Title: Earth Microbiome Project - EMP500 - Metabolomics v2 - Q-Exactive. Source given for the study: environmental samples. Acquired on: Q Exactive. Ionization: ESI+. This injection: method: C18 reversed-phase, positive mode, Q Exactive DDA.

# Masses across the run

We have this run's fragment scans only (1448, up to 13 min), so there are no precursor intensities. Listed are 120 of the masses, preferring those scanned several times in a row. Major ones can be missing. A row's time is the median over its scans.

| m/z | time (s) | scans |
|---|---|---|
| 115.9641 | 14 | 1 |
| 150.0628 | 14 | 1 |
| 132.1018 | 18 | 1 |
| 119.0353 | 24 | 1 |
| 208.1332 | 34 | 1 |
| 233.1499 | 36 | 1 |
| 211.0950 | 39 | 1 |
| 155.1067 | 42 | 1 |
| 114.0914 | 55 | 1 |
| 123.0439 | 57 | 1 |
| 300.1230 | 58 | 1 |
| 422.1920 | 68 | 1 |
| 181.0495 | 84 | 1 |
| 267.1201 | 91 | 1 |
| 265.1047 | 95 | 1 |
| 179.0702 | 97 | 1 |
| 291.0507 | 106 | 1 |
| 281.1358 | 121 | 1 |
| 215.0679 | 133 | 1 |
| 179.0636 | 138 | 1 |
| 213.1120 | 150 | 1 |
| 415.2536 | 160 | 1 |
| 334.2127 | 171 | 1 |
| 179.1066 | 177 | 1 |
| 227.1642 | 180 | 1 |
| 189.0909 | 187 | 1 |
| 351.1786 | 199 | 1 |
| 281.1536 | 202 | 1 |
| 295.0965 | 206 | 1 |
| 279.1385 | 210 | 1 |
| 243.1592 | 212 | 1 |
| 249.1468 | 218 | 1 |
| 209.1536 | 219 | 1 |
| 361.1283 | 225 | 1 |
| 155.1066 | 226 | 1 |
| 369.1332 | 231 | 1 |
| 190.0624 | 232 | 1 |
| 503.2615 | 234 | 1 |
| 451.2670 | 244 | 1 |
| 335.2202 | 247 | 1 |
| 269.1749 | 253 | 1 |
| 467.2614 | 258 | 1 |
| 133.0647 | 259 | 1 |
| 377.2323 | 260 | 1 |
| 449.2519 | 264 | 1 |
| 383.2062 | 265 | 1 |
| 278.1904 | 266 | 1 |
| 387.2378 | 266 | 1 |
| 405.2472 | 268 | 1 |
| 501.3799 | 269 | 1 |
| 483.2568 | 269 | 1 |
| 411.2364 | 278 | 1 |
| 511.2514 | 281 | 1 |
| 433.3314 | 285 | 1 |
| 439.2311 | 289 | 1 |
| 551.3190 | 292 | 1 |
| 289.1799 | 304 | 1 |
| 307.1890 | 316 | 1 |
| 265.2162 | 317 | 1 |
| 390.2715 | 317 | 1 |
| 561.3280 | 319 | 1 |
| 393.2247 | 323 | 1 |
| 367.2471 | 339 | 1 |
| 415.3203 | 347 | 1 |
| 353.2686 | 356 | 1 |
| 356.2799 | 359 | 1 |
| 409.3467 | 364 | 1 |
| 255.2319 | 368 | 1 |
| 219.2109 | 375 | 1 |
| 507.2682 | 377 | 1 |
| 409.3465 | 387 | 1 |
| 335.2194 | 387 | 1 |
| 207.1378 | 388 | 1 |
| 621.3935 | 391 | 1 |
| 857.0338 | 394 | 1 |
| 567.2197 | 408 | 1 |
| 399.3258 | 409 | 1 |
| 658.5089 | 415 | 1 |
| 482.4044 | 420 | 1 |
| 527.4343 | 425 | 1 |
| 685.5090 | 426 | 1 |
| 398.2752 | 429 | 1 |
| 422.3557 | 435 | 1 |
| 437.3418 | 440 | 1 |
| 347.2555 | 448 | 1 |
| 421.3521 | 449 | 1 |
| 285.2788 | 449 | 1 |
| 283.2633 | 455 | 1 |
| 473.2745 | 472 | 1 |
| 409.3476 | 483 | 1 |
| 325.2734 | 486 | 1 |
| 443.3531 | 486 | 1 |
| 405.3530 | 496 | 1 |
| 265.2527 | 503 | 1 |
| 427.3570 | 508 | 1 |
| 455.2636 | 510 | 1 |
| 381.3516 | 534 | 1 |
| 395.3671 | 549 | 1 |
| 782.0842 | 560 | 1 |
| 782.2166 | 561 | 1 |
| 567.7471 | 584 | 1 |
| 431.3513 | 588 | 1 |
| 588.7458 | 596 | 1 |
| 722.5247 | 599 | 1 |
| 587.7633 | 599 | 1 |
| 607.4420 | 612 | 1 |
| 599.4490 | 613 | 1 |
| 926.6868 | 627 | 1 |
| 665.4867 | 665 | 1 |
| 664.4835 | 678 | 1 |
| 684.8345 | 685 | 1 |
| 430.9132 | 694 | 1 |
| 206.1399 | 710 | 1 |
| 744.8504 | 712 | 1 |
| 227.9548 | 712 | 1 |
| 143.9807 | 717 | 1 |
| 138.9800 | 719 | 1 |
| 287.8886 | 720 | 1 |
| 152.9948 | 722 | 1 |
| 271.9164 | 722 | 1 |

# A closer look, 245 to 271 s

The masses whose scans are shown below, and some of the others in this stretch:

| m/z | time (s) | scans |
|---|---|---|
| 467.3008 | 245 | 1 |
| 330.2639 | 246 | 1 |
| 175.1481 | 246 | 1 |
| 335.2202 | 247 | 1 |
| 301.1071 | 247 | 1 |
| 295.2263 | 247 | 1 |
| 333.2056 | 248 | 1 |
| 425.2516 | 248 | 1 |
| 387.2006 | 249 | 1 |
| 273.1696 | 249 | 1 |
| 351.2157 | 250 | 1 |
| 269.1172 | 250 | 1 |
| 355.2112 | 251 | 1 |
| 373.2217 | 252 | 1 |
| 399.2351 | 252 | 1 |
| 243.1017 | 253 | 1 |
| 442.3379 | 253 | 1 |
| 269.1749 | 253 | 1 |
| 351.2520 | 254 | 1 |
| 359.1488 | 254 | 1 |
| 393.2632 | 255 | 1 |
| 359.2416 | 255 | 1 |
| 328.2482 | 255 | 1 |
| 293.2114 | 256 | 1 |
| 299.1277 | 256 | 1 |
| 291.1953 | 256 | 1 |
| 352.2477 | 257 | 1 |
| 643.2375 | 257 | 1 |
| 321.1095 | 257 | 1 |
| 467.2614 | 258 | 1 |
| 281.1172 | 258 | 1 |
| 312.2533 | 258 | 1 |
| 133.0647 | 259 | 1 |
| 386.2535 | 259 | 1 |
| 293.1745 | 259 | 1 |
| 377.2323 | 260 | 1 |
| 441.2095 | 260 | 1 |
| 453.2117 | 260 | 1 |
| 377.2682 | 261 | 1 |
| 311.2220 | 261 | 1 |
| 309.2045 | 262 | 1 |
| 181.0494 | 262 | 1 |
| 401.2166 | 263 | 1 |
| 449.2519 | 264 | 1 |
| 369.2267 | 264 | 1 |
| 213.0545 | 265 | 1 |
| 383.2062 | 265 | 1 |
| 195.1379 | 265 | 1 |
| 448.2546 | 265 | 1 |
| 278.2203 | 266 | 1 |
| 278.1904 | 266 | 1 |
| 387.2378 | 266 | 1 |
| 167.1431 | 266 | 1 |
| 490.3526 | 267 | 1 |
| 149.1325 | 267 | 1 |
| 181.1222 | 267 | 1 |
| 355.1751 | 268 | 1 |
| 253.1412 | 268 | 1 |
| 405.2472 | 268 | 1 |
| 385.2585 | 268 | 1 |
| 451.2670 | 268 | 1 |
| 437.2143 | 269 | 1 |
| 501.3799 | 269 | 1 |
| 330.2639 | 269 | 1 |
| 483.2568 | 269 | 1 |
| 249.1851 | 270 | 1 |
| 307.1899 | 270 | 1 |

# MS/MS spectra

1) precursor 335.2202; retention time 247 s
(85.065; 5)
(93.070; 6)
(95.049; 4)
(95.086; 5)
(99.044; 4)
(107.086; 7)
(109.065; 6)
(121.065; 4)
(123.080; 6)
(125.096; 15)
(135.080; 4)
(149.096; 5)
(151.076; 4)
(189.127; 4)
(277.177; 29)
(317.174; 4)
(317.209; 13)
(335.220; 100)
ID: Tentative composition C20H31O4+. This scan alone may not settle the call.
Peaks: 85.065 = C5H9O+; 93.070 = C7H9+; 95.049 = C6H7O+; 95.086 = C7H11+; 99.044 = C5H7O2+; 107.086 = C8H11+; 109.065 = C7H9O+; 121.065 = C8H9O+; 123.080 = C8H11O+; 125.096 = C8H13O+; 135.080 = C9H11O+; 149.096 = C10H13O+; 151.076 = C9H11O2+; 189.127 = C13H17O+; 335.220 = precursor

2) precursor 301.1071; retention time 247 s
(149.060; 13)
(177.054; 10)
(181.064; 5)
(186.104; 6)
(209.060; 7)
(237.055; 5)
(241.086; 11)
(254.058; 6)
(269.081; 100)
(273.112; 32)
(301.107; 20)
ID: The ion is C17H17O5+.
Peaks: 149.060 = C9H9O2+; 177.054 = C10H9O3+; 181.064 = C13H9O+; 209.060 = C14H9O2+ loss of C3H8O3; 237.055 = C15H9O3+; 241.086 = C15H13O3+ loss of C2H4O2; 269.081 = C16H13O4+ loss of CH4O; 273.112 = C16H17O4+ loss of CO; 301.107 = precursor

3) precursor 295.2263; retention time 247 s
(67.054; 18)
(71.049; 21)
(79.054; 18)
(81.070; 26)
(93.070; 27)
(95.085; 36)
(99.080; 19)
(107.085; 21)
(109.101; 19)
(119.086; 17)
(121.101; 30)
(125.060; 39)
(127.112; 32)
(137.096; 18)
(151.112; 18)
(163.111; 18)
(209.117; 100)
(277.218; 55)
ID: By mass alone: 163.111 C11H15O+, 151.112 C10H15O+, 137.096 C9H13O+, 127.112 C8H15O+, 125.060 C7H9O2+, 119.086 C9H11+, 109.101 C8H13+, 107.085 C8H11+, 99.080 C6H11O+, 95.085 C7H11+, 93.070 C7H9+, 81.070 C6H9+, 79.054 C6H7+, 71.049 C4H7O+, 67.054 C5H7+.

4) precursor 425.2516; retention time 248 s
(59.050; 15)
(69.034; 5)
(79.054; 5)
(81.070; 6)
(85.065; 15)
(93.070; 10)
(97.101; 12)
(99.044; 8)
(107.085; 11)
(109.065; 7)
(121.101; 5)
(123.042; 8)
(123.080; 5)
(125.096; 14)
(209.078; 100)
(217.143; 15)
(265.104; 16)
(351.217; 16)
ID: By mass alone: 125.096 C8H13O+, 123.080 C8H11O+, 109.065 C7H9O+, 107.085 C8H11+, 99.044 C5H7O2+, 97.101 C7H13+, 93.070 C7H9+, 85.065 C5H9O+, 81.070 C6H9+, 59.050 C3H7O+.

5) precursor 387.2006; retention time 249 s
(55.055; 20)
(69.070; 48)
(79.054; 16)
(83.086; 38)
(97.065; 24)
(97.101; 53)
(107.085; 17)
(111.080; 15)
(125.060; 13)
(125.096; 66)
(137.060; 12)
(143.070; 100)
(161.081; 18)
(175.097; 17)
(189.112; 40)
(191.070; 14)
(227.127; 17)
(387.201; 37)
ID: Ion C19H31O8+, likely [M+H]+ of C19H30O8; structure open.
Peaks: 55.055 = C4H7+; 69.070 = C5H9+; 79.054 = C6H7+; 83.086 = C6H11+; 97.065 = C6H9O+; 97.101 = C7H13+; 107.085 = C8H11+; 111.080 = C7H11O+; 125.060 = C7H9O2+; 125.096 = C8H13O+; 137.060 = C8H9O2+; 143.070 = C7H11O3+; 161.081 = C7H13O4+; 175.097 = C8H15O4+; 189.112 = C9H17O4+; 191.070 = C11H11O3+; 227.127 = C12H19O4+; 387.201 = precursor

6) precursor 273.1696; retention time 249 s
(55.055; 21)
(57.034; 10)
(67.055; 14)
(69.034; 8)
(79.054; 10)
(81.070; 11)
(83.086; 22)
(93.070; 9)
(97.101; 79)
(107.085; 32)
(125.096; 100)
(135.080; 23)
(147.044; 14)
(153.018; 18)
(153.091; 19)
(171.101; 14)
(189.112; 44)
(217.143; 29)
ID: Ion C14H25O5+, likely [M+H]+ of C14H24O5; structure open.
Peaks: 55.055 = C4H7+; 57.034 = C3H5O+; 67.055 = C5H7+; 69.034 = C4H5O+; 79.054 = C6H7+; 81.070 = C6H9+; 83.086 = C6H11+; 93.070 = C7H9+; 97.101 = C7H13+; 107.085 = C8H11+; 125.096 = C8H13O+; 135.080 = C9H11O+; 147.044 = C9H7O2+; 153.091 = C9H13O2+; 171.101 = C9H15O3+; 189.112 = C9H17O4+ loss of C5H8O; 217.143 = C11H21O4+ loss of C3H4O

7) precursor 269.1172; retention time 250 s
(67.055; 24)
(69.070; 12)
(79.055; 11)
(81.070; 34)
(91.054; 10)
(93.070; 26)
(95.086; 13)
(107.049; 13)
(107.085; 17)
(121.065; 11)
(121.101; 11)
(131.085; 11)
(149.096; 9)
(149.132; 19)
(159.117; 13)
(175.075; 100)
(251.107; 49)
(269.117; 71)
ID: The ion is C17H17O3+.
Peaks: 67.055 = C5H7+; 69.070 = C5H9+; 79.055 = C6H7+; 81.070 = C6H9+; 91.054 = C7H7+; 93.070 = C7H9+; 95.086 = C7H11+; 107.049 = C7H7O+; 107.085 = C8H11+; 121.065 = C8H9O+; 131.085 = C10H11+; 149.096 = C10H13O+; 175.075 = C11H11O2+ loss of C6H6O; 251.107 = C17H15O2+ loss of H2O; 269.117 = precursor

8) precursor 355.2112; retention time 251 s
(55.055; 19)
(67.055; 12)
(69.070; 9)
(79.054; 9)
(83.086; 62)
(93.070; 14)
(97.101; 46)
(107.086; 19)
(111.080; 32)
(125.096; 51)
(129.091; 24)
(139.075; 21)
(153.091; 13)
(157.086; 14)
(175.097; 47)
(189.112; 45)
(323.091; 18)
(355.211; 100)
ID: Tentative composition C19H31O6+.
Peaks: 55.055 = C4H7+; 67.055 = C5H7+; 69.070 = C5H9+; 79.054 = C6H7+; 83.086 = C6H11+; 93.070 = C7H9+; 97.101 = C7H13+; 107.086 = C8H11+; 111.080 = C7H11O+; 125.096 = C8H13O+; 129.091 = C7H13O2+; 139.075 = C8H11O2+; 153.091 = C9H13O2+; 157.086 = C8H13O3+; 175.097 = C8H15O4+; 189.112 = C9H17O4+; 355.211 = precursor

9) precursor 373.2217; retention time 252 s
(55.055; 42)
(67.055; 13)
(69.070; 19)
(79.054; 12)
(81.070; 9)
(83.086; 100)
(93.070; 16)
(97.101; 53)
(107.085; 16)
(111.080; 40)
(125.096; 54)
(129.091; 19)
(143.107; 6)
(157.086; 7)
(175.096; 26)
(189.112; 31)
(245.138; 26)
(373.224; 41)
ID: Tentative composition C19H33O7+.
Peaks: 55.055 = C4H7+; 67.055 = C5H7+; 69.070 = C5H9+; 79.054 = C6H7+; 81.070 = C6H9+; 83.086 = C6H11+; 93.070 = C7H9+; 97.101 = C7H13+; 107.085 = C8H11+; 111.080 = C7H11O+; 125.096 = C8H13O+; 129.091 = C7H13O2+; 143.107 = C8H15O2+; 157.086 = C8H13O3+; 175.096 = C8H15O4+; 189.112 = C9H17O4+; 245.138 = C12H21O5+; 373.224 = precursor

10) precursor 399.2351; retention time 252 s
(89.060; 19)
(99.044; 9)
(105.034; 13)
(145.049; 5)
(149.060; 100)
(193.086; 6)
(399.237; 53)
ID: Ion C19H36NaO7+, likely [M+Na]+ of C19H36O7; structure open. This scan alone may not settle the call.
Peaks: 89.060 = C4H9O2+; 99.044 = C5H7O2+; 105.034 = C7H5O+; 145.049 = C6H9O4+; 149.060 = C9H9O2+; 193.086 = C11H13O3+; 399.237 = precursor

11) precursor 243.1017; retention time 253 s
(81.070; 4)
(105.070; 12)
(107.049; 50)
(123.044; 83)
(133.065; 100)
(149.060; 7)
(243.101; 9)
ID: Putatively Equol (C15H14O3, [M+H]+): c1c(O)ccc2c1OCC(c1ccc(O)cc1)C2. Compound class: Isoflavonoids.
Peaks: 105.070 = C8H9+; 107.049 = C7H7O+ hydroxybenzyl; 123.044 = C7H7O2+; 133.065 = C9H9O+; 149.060 = C9H9O2+ (*C1COc2cc(O)ccc2C1); 243.101 = precursor

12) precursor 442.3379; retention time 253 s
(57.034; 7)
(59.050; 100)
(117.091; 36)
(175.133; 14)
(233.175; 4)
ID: [M+NH4]+ of C21H44O8, probably PPG (7), CC(O)COC(C)COC(C)COC(C)COC(C)COC(C)COC(C)CO. Class: Organooxygen compounds.
Peaks: 57.034 = C3H5O+; 59.050 = C3H7O+; 117.091 = C6H13O2+; 175.133 = C9H19O3+; 233.175 = C12H25O4+
Chance of each structure for C21H44O8 [M+NH4]+: PPG (7), CC(O)COC(C)COC(C)COC(C)COC(C)COC(C)COC(C)CO: 86%; CC(O)COCC(C)OCC(C)OCC(C)OCC(C)OCC(C)OCC(C)O: 3%; other: 11%

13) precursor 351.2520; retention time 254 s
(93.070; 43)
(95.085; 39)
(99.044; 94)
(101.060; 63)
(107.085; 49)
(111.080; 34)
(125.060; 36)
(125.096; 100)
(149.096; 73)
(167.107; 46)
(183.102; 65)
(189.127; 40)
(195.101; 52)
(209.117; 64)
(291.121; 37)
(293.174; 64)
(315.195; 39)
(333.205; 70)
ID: Tentative composition C21H35O4+.
Peaks: 93.070 = C7H9+; 95.085 = C7H11+; 99.044 = C5H7O2+; 101.060 = C5H9O2+; 107.085 = C8H11+; 111.080 = C7H11O+; 125.060 = C7H9O2+; 125.096 = C8H13O+; 149.096 = C10H13O+; 167.107 = C10H15O2+; 183.102 = C10H15O3+; 189.127 = C13H17O+; 195.101 = C11H15O3+; 209.117 = C12H17O3+; 293.174 = C17H25O4+ loss of C4H10

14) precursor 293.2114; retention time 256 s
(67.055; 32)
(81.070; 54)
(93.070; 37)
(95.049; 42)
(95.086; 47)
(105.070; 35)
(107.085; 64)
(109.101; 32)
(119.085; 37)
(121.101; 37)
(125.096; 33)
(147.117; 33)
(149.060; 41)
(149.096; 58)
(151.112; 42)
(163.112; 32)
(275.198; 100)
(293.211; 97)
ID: The ion is C18H29O3+. Class: Fatty Acyls.
Peaks: 67.055 = C5H7+; 81.070 = C6H9+; 93.070 = C7H9+; 95.049 = C6H7O+; 95.086 = C7H11+; 105.070 = C8H9+; 107.085 = C8H11+; 109.101 = C8H13+; 119.085 = C9H11+; 125.096 = C8H13O+; 147.117 = C11H15+; 149.060 = C9H9O2+; 149.096 = C10H13O+; 151.112 = C10H15O+; 163.112 = C11H15O+; 293.211 = precursor

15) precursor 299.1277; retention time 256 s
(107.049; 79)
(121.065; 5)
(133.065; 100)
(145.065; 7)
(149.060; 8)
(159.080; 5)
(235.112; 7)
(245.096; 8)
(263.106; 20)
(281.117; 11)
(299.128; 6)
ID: C18H18O4, seen as [M+H]+. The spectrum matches Enterolactone, O=C1OCC(Cc2cccc(O)c2)C1Cc1cccc(O)c1 (MSI level 2). Class: Lignans, neolignans and related compounds > Furanoid lignans.
Peaks: 107.049 = C7H7O+ (*Cc1cccc(O)c1); 121.065 = C8H9O+; 133.065 = C9H9O+; 145.065 = C10H9O+; 149.060 = C9H9O2+; 159.080 = C11H11O+; 235.112 = C17H15O+ loss of CH2O2 + H2O; 245.096 = C18H13O+ loss of 3 H2O; 263.106 = C18H15O2+ loss of 2 H2O; 281.117 = C18H17O3+ loss of H2O; 299.128 = precursor

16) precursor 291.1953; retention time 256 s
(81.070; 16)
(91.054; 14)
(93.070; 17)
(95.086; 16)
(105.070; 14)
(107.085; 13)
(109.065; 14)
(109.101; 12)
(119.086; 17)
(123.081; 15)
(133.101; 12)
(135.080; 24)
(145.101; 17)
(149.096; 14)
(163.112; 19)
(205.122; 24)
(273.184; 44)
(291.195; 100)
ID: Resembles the [M+H]+ spectrum of Normethandrone (CC1(O)CCC2C3CCC4=CC(=O)CCC4C3CCC21C, m/z 289.2162); the precursor differs by +O -CH2. Formula C18H26O3, [M+H]+. The formula is firmer than the structure.
Peaks: 81.070 = C6H9+; 91.054 = C7H7+; 93.070 = C7H9+; 95.086 = C7H11+; 105.070 = C8H9+; 107.085 = C8H11+; 109.065 = C7H9O+; 109.101 = C8H13+; 119.086 = C9H11+; 123.081 = C8H11O+; 133.101 = C10H13+; 135.080 = C9H11O+; 145.101 = C11H13+; 149.096 = C10H13O+; 163.112 = C11H15O+; 273.184 = C18H25O2+ loss of H2O; 291.195 = precursor

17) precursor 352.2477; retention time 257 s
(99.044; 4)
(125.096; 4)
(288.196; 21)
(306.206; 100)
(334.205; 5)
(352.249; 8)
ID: Ion C20H34NO4+, likely [M+H]+ of C20H33NO4; structure open.
Peaks: 99.044 = C5H7O2+; 125.096 = C8H13O+; 288.196 = C18H26NO2+; 306.206 = C18H28NO3+ loss of C2H6O; 352.249 = precursor
Chance of each structure for C20H33NO4 [M+H]+: CCOC1OC(C(=O)NC2CC2)=CC(C2CCCCC2)C1CCCO: 8%; CCCCCC(O)C=Cc1ocnc1CCCCCCC(=O)OCC (in silico): 5%; CCOC1OC(C(=O)NCC2CC2)=CC(C2CCCC2)C1CCCO: 3%; CCCC(=NOCC)C1=C(O)CC2(CCC(C(C)(C)C)CC2)OC1=O: 3%; other: 81%

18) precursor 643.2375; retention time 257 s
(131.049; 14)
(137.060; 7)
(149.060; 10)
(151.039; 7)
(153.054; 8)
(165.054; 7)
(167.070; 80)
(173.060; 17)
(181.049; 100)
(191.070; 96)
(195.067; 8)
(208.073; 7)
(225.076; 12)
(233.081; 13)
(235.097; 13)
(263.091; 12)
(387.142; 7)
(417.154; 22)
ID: Ion C33H39O13+, likely [M+H]+ of C33H38O13; structure open. Class: Furanoid lignans.
Peaks: 131.049 = C9H7O+; 137.060 = C8H9O2+; 149.060 = C9H9O2+; 151.039 = C8H7O3+; 153.054 = C8H9O3+; 165.054 = C9H9O3+; 167.070 = C9H11O3+; 173.060 = C11H9O2+; 181.049 = C9H9O4+; 191.070 = C11H11O3+; 225.076 = C11H13O5+; 233.081 = C13H13O4+; 235.097 = C13H15O4+; 263.091 = C14H15O5+; 417.154 = C22H25O8+

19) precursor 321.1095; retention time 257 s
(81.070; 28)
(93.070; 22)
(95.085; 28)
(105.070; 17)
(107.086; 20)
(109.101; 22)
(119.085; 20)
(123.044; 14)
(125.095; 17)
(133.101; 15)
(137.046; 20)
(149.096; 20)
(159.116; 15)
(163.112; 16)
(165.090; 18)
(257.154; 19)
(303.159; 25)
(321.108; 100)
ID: Elutes with scan 15, and the two masses fit one molecule, C18H18O4, as [M+H]+ there and [M+Na]+ here. [M+Na]+ of C18H18O4, probably Enterolactone, O=C1OCC(Cc2cccc(O)c2)C1Cc1cccc(O)c1. Class: Furanoid lignans. This ion alone may not settle the call.
Peaks: 81.070 = C6H9+; 93.070 = C7H9+; 95.085 = C7H11+; 105.070 = C8H9+; 107.086 = C8H11+; 109.101 = C8H13+; 119.085 = C9H11+; 123.044 = C7H7O2+; 125.095 = C8H13O+; 133.101 = C10H13+; 149.096 = C10H13O+; 159.116 = C12H15+; 163.112 = C11H15O+; 165.090 = C10H13O2+; 321.108 = precursor

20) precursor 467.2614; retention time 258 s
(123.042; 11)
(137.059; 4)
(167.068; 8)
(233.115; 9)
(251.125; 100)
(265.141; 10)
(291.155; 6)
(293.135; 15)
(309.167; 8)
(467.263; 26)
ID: Tentative composition C23H40NaO8+.
Peaks: 123.042 = C5H8NaO2+; 137.059 = C8H9O2+; 167.068 = C7H12NaO3+; 233.115 = C12H18NaO3+; 251.125 = C12H20NaO4+; 265.141 = C13H22NaO4+; 293.135 = C14H22NaO5+; 309.167 = C15H26NaO5+; 467.263 = precursor

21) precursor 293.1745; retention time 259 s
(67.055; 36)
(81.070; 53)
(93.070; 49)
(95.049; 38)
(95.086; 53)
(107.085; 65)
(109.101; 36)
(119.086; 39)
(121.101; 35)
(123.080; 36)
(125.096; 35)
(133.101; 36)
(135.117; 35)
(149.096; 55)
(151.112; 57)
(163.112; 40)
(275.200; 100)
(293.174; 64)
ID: The ion is C17H25O4+.
Peaks: 67.055 = C5H7+; 81.070 = C6H9+; 93.070 = C7H9+; 95.049 = C6H7O+; 95.086 = C7H11+; 107.085 = C8H11+; 109.101 = C8H13+; 119.086 = C9H11+; 123.080 = C8H11O+; 125.096 = C8H13O+; 133.101 = C10H13+; 135.117 = C10H15+; 149.096 = C10H13O+; 151.112 = C10H15O+; 163.112 = C11H15O+; 293.174 = precursor

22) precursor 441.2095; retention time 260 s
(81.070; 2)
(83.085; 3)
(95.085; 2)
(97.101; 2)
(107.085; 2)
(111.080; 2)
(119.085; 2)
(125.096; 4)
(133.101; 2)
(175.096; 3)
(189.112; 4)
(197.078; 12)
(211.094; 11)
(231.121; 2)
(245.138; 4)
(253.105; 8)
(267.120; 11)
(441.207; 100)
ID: Tentative composition C20H34NaO9+.
Peaks: 81.070 = C6H9+; 83.085 = C6H11+; 95.085 = C7H11+; 97.101 = C7H13+; 107.085 = C8H11+; 111.080 = C7H11O+; 119.085 = C9H11+; 125.096 = C8H13O+; 133.101 = C10H13+; 175.096 = C8H15O4+; 189.112 = C9H17O4+; 197.078 = C8H14NaO4+; 211.094 = C9H16NaO4+; 245.138 = C12H21O5+; 253.105 = C11H18NaO5+; 267.120 = C12H20NaO5+; 441.207 = precursor

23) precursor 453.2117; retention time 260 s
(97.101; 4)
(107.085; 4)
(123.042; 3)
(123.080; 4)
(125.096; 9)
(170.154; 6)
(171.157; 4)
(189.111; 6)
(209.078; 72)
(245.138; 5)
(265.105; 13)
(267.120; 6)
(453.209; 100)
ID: By mass alone: 170.154 C10H20NO+, 125.096 C8H13O+, 123.080 C8H11O+, 107.085 C8H11+, 97.101 C7H13+.

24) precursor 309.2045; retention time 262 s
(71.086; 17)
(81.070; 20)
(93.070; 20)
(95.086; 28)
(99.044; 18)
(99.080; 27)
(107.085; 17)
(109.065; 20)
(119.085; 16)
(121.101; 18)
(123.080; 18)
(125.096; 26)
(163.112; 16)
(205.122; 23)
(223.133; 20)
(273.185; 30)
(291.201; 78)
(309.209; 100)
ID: By mass alone: 163.112 C11H15O+, 125.096 C8H13O+, 123.080 C8H11O+, 119.085 C9H11+, 109.065 C7H9O+, 107.085 C8H11+, 99.080 C6H11O+, 99.044 C5H7O2+, 95.086 C7H11+, 93.070 C7H9+, 81.070 C6H9+, 71.086 C5H11+.

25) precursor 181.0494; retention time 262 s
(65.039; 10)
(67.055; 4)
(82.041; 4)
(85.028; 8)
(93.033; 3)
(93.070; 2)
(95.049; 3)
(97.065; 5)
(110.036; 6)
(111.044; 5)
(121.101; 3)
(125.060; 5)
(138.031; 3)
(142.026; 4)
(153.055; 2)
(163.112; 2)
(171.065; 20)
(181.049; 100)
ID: [M+H-H2O]+ of C9H10O5; best candidate, uncertain: Syringic acid, COc1cc(C(=O)O)cc(OC)c1O.
Peaks: 65.039 = C5H5+; 67.055 = C5H7+; 85.028 = C4H5O2+ loss of C5H4O2; 93.033 = C6H5O+ loss of C3H4O3; 93.070 = C7H9+ loss of C2O4; 95.049 = C6H7O+ loss of C3H2O3; 97.065 = C6H9O+ loss of C3O3; 110.036 = C6H6O2+•; 111.044 = C6H7O2+ loss of C3H2O2; 125.060 = C7H9O2+ loss of C2O2; 138.031 = C7H6O3+•; 142.026 = C6H6O4+•; 153.055 = C8H9O3+ loss of CO; 181.049 = precursor
Chance of each structure for C9H10O5 [M+H-H2O]+: Syringic acid, COc1cc(C(=O)O)cc(OC)c1O: 56%; 3-Hydroxy-4,5-dimethoxybenzoic acid, COc1cc(C(=O)O)cc(O)c1OC: 5%; other: 39%

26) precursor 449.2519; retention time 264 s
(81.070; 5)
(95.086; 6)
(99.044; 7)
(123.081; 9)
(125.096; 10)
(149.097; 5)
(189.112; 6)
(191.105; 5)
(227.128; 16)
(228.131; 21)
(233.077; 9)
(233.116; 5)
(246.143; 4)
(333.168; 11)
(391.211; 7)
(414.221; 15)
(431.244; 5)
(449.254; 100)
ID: By mass alone: 149.097 C10H13O+, 125.096 C8H13O+, 123.081 C8H11O+, 99.044 C5H7O2+, 95.086 C7H11+, 81.070 C6H9+.

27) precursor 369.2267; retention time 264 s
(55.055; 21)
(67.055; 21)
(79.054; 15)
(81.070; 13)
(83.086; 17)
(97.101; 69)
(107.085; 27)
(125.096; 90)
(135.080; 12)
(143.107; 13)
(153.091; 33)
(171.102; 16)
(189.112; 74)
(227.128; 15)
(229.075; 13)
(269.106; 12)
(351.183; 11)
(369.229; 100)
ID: Ranked ion formulas (unconfirmed): C20H33O6+ 0.72. Assuming C20H33O6+: assigned product ions: 227.128 C12H19O4+, 189.112 C9H17O4+, 171.102 C9H15O3+, 153.091 C9H13O2+, 143.107 C8H15O2+, 135.080 C9H11O+, 125.096 C8H13O+, 107.085 C8H11+, 97.101 C7H13+, 83.086 C6H11+, 81.070 C6H9+, 79.054 C6H7+, 67.055 C5H7+, 55.055 C4H7+. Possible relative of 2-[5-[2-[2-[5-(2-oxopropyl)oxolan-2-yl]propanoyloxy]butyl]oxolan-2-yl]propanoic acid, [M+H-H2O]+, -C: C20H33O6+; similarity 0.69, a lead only.

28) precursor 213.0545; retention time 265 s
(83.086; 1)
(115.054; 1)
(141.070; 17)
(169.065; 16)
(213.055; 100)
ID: [M+H]+ of C13H8O3; best candidate, uncertain: urolithin B, O=c1oc2cc(O)ccc2c2ccccc12. Class: Coumarins and derivatives.
Peaks: 115.054 = C9H7+ loss of C4H2O3; 141.070 = C11H9+ loss of C2O3; 169.065 = C12H9O+ loss of CO2; 213.055 = precursor
Chance of each structure for C13H8O3 [M+H]+: urolithin B, O=c1oc2cc(O)ccc2c2ccccc12: 54%; benzo[d][1,3]benzodioxepin-6-one, O=C1Oc2ccccc2-c2ccccc2O1: 4%; O=C1Oc2ccc(cc2)-c2cccc(c2)O1: 3%; other: 39%

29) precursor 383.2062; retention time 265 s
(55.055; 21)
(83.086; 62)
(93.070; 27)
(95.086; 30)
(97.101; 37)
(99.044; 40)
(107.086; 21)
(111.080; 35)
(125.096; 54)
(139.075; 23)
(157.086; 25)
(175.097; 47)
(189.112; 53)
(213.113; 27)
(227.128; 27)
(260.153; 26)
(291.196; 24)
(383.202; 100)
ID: By mass alone: 157.086 C8H13O3+, 139.075 C8H11O2+, 125.096 C8H13O+, 111.080 C7H11O+, 107.086 C8H11+, 99.044 C5H7O2+, 97.101 C7H13+, 95.086 C7H11+, 93.070 C7H9+, 83.086 C6H11+, 55.055 C4H7+.

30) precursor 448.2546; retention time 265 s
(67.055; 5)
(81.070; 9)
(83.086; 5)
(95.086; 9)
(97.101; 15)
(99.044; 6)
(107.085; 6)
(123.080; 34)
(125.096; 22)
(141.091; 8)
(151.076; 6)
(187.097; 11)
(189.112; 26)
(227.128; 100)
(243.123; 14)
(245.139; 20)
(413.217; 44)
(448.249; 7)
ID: Tentative composition C21H38NO9+.
Peaks: 67.055 = C5H7+; 81.070 = C6H9+; 83.086 = C6H11+; 95.086 = C7H11+; 97.101 = C7H13+; 99.044 = C5H7O2+; 107.085 = C8H11+; 123.080 = C8H11O+; 125.096 = C8H13O+; 141.091 = C8H13O2+; 151.076 = C9H11O2+; 187.097 = C9H15O4+; 189.112 = C9H17O4+; 227.128 = C12H19O4+; 243.123 = C12H19O5+; 245.139 = C12H21O5+; 413.217 = C21H33O8+ loss of H2O + NH3

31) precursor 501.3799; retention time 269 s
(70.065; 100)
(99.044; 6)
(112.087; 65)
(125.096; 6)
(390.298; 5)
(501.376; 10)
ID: By mass alone: 125.096 C8H13O+, 112.087 C5H10N3+, 99.044 C5H7O2+, 70.065 C4H8N+. Possible markers: 70.065 (proline immonium). Ranked ion formulas (unconfirmed): C29H49N4O3+ 0.38. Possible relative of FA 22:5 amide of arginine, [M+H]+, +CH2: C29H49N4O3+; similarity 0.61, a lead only.

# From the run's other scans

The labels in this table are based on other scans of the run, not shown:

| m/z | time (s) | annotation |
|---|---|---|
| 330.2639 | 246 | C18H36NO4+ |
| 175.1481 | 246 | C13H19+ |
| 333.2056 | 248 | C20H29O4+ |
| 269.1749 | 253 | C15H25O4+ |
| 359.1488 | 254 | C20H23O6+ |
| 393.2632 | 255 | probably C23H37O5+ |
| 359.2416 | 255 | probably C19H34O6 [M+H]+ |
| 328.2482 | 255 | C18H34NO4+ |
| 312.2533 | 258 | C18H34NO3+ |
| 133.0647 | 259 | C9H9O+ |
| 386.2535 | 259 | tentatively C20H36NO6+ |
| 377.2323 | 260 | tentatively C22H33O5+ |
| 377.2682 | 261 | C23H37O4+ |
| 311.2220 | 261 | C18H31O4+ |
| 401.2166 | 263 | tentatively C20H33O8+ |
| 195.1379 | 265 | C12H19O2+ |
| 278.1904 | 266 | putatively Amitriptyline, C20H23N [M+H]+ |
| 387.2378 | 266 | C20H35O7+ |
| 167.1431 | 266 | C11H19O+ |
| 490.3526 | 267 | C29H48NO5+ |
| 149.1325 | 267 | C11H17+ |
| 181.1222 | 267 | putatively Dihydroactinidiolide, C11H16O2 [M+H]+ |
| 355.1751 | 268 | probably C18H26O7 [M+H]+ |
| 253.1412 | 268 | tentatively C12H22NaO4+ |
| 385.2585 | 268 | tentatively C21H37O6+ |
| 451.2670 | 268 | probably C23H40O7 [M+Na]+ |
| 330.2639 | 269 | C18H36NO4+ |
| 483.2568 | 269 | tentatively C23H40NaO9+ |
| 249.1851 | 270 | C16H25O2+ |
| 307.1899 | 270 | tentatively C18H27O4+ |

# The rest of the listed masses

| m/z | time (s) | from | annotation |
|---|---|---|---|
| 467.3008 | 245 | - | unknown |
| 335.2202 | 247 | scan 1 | tentatively C20H31O4+ |
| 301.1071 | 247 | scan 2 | C17H17O5+ |
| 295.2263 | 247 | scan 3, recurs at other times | unknown (perhaps background, or a peak's tail) |
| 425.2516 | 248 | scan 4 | unknown |
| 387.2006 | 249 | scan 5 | probably C19H30O8 [M+H]+ |
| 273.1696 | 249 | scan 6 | probably C14H24O5 [M+H]+ |
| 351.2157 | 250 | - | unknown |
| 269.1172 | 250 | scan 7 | C17H17O3+ |
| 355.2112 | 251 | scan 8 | tentatively C19H31O6+ |
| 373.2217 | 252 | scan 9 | tentatively C19H33O7+ |
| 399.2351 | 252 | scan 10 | probably C19H36O7 [M+Na]+ |
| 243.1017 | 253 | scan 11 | putatively Equol, C15H14O3 [M+H]+ |
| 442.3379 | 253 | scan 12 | likely PPG (7), C21H44O8 [M+NH4]+, usually a lab contaminant |
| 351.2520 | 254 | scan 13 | tentatively C21H35O4+ |
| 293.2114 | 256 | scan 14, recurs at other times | C18H29O3+ (perhaps background, or a peak's tail) |
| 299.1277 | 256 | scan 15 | putatively Enterolactone, C18H18O4 [M+H]+ |
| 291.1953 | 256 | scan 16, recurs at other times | probably C18H26O3 [M+H]+ (perhaps background, or a peak's tail) |
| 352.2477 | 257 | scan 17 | probably C20H33NO4 [M+H]+ |
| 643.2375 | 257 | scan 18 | probably C33H38O13 [M+H]+ |
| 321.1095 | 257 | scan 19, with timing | probably [M+Na]+ of the molecule that gives 299.1277 (putatively Enterolactone) |
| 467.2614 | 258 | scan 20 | tentatively C23H40NaO8+ |
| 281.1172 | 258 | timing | probably [M+H-H2O]+ of the molecule that gives 299.1277 (putatively Enterolactone) |
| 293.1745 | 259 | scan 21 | C17H25O4+ |
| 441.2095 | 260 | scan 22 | tentatively C20H34NaO9+ |
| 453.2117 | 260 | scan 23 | unknown |
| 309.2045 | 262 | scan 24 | unknown |
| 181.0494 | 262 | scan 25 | tentatively Syringic acid, C9H10O5 [M+H-H2O]+ |
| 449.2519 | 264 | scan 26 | unknown |
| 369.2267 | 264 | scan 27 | unknown |
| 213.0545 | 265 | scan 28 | tentatively urolithin B, C13H8O3 [M+H]+ |
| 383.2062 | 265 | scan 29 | unknown |
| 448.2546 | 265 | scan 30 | tentatively C21H38NO9+ |
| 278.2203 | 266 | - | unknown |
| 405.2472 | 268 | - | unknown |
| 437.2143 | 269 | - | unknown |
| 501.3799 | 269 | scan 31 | unknown |

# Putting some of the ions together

- At 256 s, 3 masses probably come from one molecule, putatively Enterolactone (C18H18O4): 299.1277 [M+H]+, 321.1095 [M+Na]+ and 281.1172 [M+H-H2O]+.